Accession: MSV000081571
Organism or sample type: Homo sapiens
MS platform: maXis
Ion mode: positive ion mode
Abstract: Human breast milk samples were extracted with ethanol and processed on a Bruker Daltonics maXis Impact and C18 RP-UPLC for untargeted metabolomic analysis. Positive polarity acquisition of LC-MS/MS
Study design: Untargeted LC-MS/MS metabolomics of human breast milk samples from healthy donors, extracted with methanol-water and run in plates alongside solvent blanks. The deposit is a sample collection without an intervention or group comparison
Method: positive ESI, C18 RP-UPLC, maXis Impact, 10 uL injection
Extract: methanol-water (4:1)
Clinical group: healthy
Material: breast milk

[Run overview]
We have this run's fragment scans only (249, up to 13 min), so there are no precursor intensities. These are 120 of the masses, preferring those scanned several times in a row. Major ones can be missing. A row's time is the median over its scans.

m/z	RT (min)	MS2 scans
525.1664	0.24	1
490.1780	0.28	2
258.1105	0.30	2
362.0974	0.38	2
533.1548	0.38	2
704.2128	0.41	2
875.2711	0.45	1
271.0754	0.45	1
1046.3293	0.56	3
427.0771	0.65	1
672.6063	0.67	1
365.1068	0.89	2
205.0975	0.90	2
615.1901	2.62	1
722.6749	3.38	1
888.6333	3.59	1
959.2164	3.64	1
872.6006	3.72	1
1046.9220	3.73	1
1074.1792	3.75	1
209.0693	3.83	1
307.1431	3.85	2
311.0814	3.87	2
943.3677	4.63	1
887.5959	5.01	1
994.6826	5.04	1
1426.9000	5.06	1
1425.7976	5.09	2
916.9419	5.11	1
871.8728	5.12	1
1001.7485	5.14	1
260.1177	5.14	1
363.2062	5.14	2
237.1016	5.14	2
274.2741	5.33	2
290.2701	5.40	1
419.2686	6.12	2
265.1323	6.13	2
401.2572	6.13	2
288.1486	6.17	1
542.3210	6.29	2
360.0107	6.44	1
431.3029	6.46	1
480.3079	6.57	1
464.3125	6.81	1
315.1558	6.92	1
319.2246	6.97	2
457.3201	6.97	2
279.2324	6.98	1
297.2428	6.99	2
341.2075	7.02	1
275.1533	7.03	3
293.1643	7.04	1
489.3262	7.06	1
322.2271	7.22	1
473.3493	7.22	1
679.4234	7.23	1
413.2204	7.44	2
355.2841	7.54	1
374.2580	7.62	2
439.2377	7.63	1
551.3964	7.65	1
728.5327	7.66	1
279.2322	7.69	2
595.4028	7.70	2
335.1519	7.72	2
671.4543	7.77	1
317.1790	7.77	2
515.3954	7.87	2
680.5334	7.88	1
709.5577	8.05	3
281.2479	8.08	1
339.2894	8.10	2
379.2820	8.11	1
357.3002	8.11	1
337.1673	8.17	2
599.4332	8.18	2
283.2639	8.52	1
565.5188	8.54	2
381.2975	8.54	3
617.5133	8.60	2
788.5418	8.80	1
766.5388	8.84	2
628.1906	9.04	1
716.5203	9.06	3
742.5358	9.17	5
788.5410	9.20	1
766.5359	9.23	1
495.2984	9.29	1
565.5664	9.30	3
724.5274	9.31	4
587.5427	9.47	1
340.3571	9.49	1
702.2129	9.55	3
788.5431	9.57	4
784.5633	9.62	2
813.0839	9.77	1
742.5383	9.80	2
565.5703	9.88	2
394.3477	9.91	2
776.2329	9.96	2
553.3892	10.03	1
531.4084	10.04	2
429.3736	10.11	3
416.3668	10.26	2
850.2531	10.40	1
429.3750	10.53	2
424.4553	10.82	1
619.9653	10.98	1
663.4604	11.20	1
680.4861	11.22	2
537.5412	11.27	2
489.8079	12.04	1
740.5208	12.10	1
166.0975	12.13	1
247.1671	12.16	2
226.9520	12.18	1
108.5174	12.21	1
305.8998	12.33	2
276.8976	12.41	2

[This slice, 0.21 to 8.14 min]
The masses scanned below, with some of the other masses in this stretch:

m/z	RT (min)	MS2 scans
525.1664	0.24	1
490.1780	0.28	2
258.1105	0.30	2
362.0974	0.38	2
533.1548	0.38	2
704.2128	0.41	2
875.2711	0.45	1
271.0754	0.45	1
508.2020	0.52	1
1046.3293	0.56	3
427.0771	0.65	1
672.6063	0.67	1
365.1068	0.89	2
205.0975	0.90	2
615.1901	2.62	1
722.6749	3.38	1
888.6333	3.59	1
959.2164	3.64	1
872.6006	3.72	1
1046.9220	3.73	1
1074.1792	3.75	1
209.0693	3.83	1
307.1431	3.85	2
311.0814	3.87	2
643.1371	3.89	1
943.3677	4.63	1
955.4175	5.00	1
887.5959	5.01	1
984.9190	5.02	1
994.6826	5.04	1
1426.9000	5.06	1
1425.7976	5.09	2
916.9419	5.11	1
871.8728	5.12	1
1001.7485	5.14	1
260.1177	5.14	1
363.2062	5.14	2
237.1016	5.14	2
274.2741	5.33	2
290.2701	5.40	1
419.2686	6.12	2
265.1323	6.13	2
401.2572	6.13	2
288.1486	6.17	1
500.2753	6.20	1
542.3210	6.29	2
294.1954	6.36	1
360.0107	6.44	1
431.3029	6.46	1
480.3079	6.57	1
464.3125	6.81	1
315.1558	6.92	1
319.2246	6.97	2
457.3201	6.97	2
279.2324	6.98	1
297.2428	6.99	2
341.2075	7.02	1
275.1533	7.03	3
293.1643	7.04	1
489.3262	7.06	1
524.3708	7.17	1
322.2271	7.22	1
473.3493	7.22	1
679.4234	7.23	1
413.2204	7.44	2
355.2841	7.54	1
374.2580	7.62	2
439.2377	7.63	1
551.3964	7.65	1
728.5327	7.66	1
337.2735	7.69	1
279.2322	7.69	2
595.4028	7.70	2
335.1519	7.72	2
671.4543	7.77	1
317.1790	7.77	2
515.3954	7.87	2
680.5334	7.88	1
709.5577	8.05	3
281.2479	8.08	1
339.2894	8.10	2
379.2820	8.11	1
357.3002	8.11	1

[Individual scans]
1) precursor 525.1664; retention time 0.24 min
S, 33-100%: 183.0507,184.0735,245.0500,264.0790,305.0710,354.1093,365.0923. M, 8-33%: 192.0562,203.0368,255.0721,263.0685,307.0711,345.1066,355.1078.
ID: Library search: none. Formula: undetermined.

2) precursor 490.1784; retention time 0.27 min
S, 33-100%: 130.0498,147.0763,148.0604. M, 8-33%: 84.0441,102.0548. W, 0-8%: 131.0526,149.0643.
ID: Probably not a sample metabolite as such: magnesium adduct ion, MgC17H30N4O11+. (p = 0.56)

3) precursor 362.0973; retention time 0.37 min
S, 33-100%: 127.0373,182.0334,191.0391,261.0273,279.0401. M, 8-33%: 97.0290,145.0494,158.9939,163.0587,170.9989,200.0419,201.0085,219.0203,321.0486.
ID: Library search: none. Formula: undetermined. Losses from the precursor: C6H12O6 to 182.0334. By mass alone: 97.0290 C5H5O2+.

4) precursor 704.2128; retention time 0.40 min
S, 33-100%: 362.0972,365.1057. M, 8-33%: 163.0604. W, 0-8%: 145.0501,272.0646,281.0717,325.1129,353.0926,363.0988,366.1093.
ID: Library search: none. Ranked ion formulas (unconfirmed): C24H44NNaO19P+ 0.23.

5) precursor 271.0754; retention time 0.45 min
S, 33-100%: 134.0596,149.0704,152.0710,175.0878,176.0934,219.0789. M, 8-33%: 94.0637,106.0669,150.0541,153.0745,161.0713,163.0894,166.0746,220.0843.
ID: Tentatively Cc1ncc(CO)c(C2NC(C(=O)O)CS2)c1O (C11H14N2O4S, [M+H]+). (p = 0.53).
Assigned peaks: 134.0596 C8H8NO+; 149.0704 C8H9N2O+; 150.0541 C8H8NO2+; 152.0710 C8H10NO2+; 161.0713 C9H9N2O+; 176.0934 C10H12N2O+•
Structure candidates for C11H14N2O4S [M+H]+, most likely first: Cc1ncc(CO)c(C2NC(C(=O)O)CS2)c1O 53%; Cc1ncc(CO)c(C=NC(CS)C(=O)O)c1O (in silico) 7%; other 40%

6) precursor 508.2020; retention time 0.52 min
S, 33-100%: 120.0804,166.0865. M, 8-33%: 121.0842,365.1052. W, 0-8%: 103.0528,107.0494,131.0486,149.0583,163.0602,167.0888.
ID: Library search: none. Formula: undetermined. By mass alone: 166.0865 C9H12NO2+, 120.0804 C8H10N+. Commonly read as 120.0804 (phenylalanine immonium), though other structures fit.

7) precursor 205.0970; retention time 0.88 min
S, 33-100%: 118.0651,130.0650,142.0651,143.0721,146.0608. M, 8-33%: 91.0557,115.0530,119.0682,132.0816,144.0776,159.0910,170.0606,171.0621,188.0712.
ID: Likely formula C11H12N2O2 ([M+H]+, ion C11H13N2O2+). A better scan would help confirm this. (p = 0.92).
Assigned peaks: 118.0651 C8H8N+; 130.0650 C9H8N+; 142.0651 C10H8N+; 143.0721 C10H9N+•; 146.0608 C9H8NO+; 159.0910 C10H11N2+; 170.0606 C11H8NO+; 188.0712 C11H10NO2+

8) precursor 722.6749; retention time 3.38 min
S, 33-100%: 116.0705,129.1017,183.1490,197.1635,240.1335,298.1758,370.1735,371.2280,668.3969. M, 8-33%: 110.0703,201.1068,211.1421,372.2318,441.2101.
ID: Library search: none. Formula: undetermined. By mass alone: 116.0705 C5H10NO2+, 110.0703 C5H8N3+. Commonly read as 110.0703 (histidine immonium), though other structures fit.

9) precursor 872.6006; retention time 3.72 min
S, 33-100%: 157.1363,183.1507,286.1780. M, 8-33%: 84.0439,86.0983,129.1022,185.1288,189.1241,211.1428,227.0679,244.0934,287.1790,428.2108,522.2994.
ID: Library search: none. Formula: undetermined. By mass alone: 129.1022 C6H13N2O+, 84.0439 C4H6NO+.

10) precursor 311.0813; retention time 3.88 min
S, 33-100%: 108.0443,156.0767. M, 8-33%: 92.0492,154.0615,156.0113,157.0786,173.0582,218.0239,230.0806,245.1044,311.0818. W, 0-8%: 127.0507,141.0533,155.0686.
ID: [M+H]+ of C12H14N4O4S, probably Sulfadimethoxine, COc1cc(NS(=O)(=O)c2ccc(N)cc2)nc(OC)n1. (p = 0.78). Likely class: Benzene and substituted derivatives.
Assigned peaks: 92.0492 C6H6N+ (piece *c1ccc(N)cc1); 108.0443 C6H6NO+; 127.0507 C5H7N2O2+; 154.0615 C6H8N3O2+ (piece *Nc1cc(OC)nc(OC)n1); 156.0113 C6H6NO2S+ (piece *S(=O)(=O)c1ccc(N)cc1); 156.0767 C6H10N3O2+ (piece *Nc1cc(OC)nc(OC)n1); 173.0582 C9H7N3O+•; 311.0818 C12H15N4O4S+ (precursor)
Structure candidates for C12H14N4O4S [M+H]+, most likely first: Sulfadimethoxine, COc1cc(NS(=O)(=O)c2ccc(N)cc2)nc(OC)n1 78%; sulphamoprine, COc1cc(OC)nc(NS(=O)(=O)c2ccc(N)cc2)n1 9%; Sulfadoxine, COc1ncnc(NS(=O)(=O)c2ccc(N)cc2)c1OC 5%; other 8%

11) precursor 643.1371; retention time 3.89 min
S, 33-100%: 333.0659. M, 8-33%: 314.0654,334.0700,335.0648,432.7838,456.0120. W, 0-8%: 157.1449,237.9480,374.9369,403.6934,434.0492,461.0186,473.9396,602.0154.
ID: Appears at about the same time as scan 10, and together they fit one molecule, C12H14N4O4S, as [M+H]+ there and [2M+Na]+ here. That would make the ion C24H28N8NaO8S2+.
Assigned peaks: 157.1449 C7H17N4+; 461.0186 C16H14N4NaO7S2+

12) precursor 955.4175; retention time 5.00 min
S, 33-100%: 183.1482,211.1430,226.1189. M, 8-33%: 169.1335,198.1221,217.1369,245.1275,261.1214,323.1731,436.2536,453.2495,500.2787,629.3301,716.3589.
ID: Tentatively Deltorphin, CSCCC(NC(=O)C(N)Cc1ccc(O)cc1)C(=O)NC(Cc1ccccc1)C(=O)NC(Cc1cnc[nH]1)C(=O)NC(CC(C)C)C(=O)NC(CCSC)C(=O)NC(CC(=O)O)C(N)=O or a related isomer (C44H62N10O10S2, [M+H]+). (p = 0.54).
Assigned peaks: 169.1335 C9H17N2O+; 183.1482 C10H19N2O+; 198.1221 C7H14N6O+•; 211.1430 C11H19N2O2+; 217.1369 C10H21N2OS+

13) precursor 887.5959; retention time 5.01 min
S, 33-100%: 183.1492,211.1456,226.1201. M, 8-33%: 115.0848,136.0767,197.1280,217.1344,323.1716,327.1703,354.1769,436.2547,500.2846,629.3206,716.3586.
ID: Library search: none. Formula: undetermined.

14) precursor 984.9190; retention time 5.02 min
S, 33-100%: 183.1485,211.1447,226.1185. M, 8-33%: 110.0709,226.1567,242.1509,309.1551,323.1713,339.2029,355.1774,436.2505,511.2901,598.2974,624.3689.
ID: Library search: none. Formula: undetermined. By mass alone: 110.0709 C5H8N3+. Commonly read as 110.0709 (histidine immonium), though other structures fit.

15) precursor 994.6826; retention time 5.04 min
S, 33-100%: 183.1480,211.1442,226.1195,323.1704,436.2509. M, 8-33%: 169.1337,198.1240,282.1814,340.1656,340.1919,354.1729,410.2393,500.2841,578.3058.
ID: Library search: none. Formula: undetermined. By mass alone: 169.1337 C9H17N2O+.

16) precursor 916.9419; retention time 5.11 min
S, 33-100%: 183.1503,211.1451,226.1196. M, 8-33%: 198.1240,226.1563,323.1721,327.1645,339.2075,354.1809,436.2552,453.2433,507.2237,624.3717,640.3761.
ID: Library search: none. Formula: undetermined.

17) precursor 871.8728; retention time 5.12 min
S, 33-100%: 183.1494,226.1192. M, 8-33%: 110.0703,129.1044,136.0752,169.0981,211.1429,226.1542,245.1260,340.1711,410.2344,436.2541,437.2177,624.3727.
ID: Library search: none. Formula: undetermined. By mass alone: 110.0703 C5H8N3+. Commonly read as 110.0703 (histidine immonium), though other structures fit.

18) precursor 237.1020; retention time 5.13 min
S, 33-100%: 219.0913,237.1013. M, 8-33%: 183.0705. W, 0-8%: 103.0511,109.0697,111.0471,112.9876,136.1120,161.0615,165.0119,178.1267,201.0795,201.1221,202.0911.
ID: Tentative composition C15H13N2O+.

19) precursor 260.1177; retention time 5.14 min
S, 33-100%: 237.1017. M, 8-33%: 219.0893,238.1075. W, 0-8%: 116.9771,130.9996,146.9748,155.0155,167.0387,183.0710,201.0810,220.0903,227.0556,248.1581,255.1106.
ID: Likely metal adduct ion. (p = 0.73)

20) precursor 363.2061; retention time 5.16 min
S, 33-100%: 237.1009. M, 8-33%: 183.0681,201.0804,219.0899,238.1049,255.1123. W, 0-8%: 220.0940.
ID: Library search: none. Ranked ion formulas (unconfirmed): C23H27N2O2+ 0.63; C15H31N4O4S+ 0.22. Top candidate: [M+H]+ of C23H26N2O2. Assuming C23H27N2O2+: assigned product ions: 255.1123 C15H15N2O2+, 237.1009 C15H13N2O+.

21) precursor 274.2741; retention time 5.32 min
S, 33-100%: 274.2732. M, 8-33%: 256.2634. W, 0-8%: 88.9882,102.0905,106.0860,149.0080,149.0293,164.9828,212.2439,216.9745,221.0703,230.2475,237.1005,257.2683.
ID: Likely formula C16H35NO2 ([M+H]+, ion C16H36NO2+). A better scan would help confirm this. (p = 0.77).
Assigned peaks: 102.0905 C5H12NO+; 106.0860 C4H12NO2+; 230.2475 C14H32NO+; 256.2634 C16H34NO+; 274.2732 C16H36NO2+ (precursor)
Structure candidates, most likely first: Palmitic acid, CCCCCCCCCCCCCCCC(=O)O as [M+NH4]+ 14%; Lauryldiethanolamine, CCCCCCCCCCCCN(CCO)CCO as [M+H]+ 5%; other 81%

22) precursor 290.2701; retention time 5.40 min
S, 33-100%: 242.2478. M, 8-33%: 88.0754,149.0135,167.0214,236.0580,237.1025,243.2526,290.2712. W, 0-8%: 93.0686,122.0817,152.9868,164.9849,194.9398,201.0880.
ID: Likely formula C16H35NO3 ([M+H]+, ion C16H36NO3+). A better scan would help confirm this. (p = 0.73).
Assigned peaks: 88.0754 C4H10NO+; 122.0817 C4H12NO3+; 242.2478 C15H32NO+; 290.2712 C16H36NO3+ (precursor)

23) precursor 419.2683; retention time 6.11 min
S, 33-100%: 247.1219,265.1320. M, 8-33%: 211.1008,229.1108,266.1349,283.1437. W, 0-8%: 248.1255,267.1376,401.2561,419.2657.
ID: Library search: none. Ranked ion formulas (unconfirmed): C19H39N4O4S+ 0.21.

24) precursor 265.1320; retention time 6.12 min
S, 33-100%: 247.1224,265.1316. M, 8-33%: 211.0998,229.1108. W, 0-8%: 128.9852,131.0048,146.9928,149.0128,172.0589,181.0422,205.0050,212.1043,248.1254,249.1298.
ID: Tentative composition C17H17N2O+. A better scan would help confirm this. (p = 0.69).
Assigned peaks: 211.0998 C14H13NO+•; 247.1224 C17H15N2+; 265.1316 C17H17N2O+ (precursor)

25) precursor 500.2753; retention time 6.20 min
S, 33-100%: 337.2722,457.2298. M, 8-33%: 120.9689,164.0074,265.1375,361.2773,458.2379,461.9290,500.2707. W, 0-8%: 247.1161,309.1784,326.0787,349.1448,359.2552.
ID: Tentative composition C23H44NNaO7P+. (p = 0.66). Likely class: Glycerophospholipids.
Assigned peaks: 120.9689 C2H2O4P+; 164.0074 C2H8NNaO4P+; 359.2552 C21H36NaO3+; 457.2298 C21H39NaO7P+; 500.2707 C23H44NNaO7P+ (precursor)

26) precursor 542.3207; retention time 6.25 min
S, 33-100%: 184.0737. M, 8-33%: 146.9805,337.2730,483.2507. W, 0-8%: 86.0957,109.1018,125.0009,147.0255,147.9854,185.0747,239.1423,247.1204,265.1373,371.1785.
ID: Tentative composition C26H50NNaO7P+. (p = 0.87). Likely class: Glycerophospholipids.
Assigned peaks: 86.0957 C5H12N+; 337.2730 C21H37O3+

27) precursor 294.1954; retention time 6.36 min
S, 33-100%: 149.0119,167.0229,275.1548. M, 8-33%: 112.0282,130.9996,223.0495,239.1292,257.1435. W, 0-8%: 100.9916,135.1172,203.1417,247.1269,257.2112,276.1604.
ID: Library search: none. Formula: undetermined. By mass alone: 135.1172 C10H15+.

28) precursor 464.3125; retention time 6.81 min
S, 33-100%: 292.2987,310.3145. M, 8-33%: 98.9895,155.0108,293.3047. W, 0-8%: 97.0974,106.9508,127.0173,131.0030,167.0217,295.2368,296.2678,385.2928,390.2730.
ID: Ion formula C23H47NO6P+; adduct and structure open. A better scan would help confirm this. (p = 0.96).
Assigned peaks: 155.0108 C3H8O5P+; 292.2987 C20H38N+

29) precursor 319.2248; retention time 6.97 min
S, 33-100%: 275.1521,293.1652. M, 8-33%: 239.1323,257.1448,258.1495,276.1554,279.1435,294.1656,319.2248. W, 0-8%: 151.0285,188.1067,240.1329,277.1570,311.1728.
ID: Tentative composition C18H32NaO3+. Another ion of the same compound would help confirm this. Some main peaks are unassigned, so the spectrum may be mixed.

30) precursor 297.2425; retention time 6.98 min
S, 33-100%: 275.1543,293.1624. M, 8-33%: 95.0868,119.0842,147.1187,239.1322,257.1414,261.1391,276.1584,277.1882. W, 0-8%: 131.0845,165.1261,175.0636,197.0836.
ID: Tentative composition C18H33O3+. A better scan would help confirm this. Some main peaks are unassigned, so the spectrum may be mixed.

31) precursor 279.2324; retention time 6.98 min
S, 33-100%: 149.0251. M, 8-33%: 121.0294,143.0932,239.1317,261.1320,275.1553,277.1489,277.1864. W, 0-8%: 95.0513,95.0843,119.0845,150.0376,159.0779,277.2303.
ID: Tentative composition C18H31O2+. A better scan would help confirm this. Some main peaks are unassigned, so the spectrum may be mixed.

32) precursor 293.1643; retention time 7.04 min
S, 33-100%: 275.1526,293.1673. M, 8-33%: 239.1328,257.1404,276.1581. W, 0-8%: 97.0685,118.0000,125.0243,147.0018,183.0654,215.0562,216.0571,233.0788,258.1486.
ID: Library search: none. Ranked ion formulas (unconfirmed): C19H21N2O+ 0.88. Top candidate: [M+H]+ of C19H20N2O. Losses from the precursor: H2O to 275.1526.

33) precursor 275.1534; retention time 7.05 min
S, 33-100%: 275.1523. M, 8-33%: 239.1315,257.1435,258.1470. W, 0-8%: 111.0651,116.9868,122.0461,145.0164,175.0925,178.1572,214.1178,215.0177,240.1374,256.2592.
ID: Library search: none. Formula: undetermined. Losses from the precursor: H2O to 257.1435, 2 H2O to 239.1315.

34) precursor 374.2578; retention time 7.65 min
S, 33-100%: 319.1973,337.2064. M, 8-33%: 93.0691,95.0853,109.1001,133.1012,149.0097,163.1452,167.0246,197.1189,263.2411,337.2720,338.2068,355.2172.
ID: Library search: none. Formula: undetermined. By mass alone: 133.1012 C10H13+, 109.1001 C8H13+, 95.0853 C7H11+, 93.0691 C7H9+.

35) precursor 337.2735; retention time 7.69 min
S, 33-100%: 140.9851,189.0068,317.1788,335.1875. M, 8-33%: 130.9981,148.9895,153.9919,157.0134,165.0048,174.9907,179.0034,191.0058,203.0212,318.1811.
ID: Tentative composition C21H37O3+. A better scan would help confirm this. Some main peaks are unassigned, so the spectrum may be mixed.

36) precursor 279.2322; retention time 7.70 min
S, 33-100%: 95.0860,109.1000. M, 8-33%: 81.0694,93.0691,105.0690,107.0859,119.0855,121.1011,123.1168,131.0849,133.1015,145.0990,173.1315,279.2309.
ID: Likely the lipid FA 18:3 (C18H30O2, [M+H]+). (p = 0.81).
Assigned peaks: 81.0694 C6H9+; 93.0691 C7H9+; 95.0860 C7H11+; 105.0690 C8H9+; 107.0859 C8H11+; 109.1000 C8H13+; 119.0855 C9H11+; 121.1011 C9H13+; 123.1168 C9H15+; 131.0849 C10H11+; 133.1015 C10H13+; 279.2309 C18H31O2+ (precursor)

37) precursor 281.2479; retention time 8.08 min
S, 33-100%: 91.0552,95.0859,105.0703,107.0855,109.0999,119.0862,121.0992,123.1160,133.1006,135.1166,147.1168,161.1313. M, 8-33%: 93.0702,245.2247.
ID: Ion formula C18H33O2+; adduct and structure open. A better scan would help confirm this. (p = 0.98).
Assigned peaks: 93.0702 C7H9+; 95.0859 C7H11+; 105.0703 C8H9+; 107.0855 C8H11+; 119.0862 C9H11+; 123.1160 C9H15+; 133.1006 C10H13+; 135.1166 C10H15+; 147.1168 C11H15+; 245.2247 C18H29+

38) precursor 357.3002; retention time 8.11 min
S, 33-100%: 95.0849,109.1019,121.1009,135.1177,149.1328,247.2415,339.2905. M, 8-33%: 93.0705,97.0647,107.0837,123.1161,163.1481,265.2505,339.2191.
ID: Ion formula C21H41O4+; adduct and structure open. (p = 1.00). Likely class: Glycerolipids.
Assigned peaks: 93.0705 C7H9+; 95.0849 C7H11+; 97.0647 C6H9O+; 109.1019 C8H13+; 121.1009 C9H13+; 123.1161 C9H15+; 149.1328 C11H17+; 163.1481 C12H19+; 247.2415 C18H31+; 339.2905 C21H39O3+

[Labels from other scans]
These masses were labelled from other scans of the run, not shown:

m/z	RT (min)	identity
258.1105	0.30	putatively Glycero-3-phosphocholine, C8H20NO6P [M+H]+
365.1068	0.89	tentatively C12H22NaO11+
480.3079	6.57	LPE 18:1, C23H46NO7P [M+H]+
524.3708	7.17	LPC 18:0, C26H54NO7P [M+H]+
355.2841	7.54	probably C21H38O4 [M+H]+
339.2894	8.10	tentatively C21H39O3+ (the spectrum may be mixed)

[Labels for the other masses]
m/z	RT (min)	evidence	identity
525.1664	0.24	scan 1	unknown
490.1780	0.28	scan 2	probably a magnesium adduct ion
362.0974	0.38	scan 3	unknown
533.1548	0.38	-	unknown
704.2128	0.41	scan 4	unknown
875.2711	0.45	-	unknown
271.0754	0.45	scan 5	tentatively Cc1ncc(CO)c(C2NC(C(=O)O)CS2)c1O, C11H14N2O4S [M+H]+
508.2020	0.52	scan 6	unknown
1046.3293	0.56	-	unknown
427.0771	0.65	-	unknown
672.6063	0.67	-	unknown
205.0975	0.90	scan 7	probably C11H12N2O2 [M+H]+
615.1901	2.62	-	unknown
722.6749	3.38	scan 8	unknown
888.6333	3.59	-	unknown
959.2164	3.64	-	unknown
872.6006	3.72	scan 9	unknown
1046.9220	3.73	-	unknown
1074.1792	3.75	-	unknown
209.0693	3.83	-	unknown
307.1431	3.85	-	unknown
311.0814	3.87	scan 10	likely Sulfadimethoxine, C12H14N4O4S [M+H]+, often an added standard
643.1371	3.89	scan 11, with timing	probably [2M+Na]+ of the molecule that gives 311.0814 (likely Sulfadimethoxine), often an added standard
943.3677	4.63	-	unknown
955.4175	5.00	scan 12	tentatively Deltorphin or an isomer, C44H62N10O10S2 [M+H]+
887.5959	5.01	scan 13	unknown
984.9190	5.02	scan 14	unknown
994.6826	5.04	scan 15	unknown
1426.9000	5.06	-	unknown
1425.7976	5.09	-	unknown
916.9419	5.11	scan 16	unknown
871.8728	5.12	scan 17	unknown
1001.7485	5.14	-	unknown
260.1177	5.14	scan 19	probably a metal adduct ion
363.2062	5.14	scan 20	unknown
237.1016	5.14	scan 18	tentatively C15H13N2O+
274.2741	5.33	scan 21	probably C16H35NO2 [M+H]+
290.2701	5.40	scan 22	probably C16H35NO3 [M+H]+
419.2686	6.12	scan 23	unknown
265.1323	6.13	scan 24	tentatively C17H17N2O+
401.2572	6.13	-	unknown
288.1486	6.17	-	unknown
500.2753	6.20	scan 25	tentatively C23H44NNaO7P+
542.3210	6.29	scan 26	tentatively C26H50NNaO7P+
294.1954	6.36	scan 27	unknown
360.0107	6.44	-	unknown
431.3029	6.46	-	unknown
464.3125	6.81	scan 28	probably C23H47NO6P+
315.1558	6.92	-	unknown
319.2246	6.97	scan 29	tentatively C18H32NaO3+ (the spectrum may be mixed)
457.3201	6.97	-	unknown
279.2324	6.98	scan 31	tentatively C18H31O2+ (the spectrum may be mixed)
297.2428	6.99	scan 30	tentatively C18H33O3+ (the spectrum may be mixed)
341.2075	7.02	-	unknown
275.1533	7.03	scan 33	unknown
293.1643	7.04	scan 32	unknown
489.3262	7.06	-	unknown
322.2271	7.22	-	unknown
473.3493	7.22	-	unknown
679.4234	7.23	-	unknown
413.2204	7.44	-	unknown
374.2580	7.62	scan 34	unknown
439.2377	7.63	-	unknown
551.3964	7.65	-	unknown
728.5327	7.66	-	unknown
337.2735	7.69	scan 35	tentatively C21H37O3+ (the spectrum may be mixed)
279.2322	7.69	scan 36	likely FA 18:3, C18H30O2 [M+H]+
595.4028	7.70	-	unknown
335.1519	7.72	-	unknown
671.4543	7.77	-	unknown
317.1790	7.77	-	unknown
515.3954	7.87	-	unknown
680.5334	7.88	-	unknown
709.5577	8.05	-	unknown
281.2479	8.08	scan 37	probably C18H33O2+
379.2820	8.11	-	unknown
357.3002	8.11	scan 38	C21H41O4+

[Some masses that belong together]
- At 3.87 min, 2 masses probably come from one molecule, likely Sulfadimethoxine (C12H14N4O4S), often an added standard: 311.0814 [M+H]+ and 643.1371 [2M+Na]+.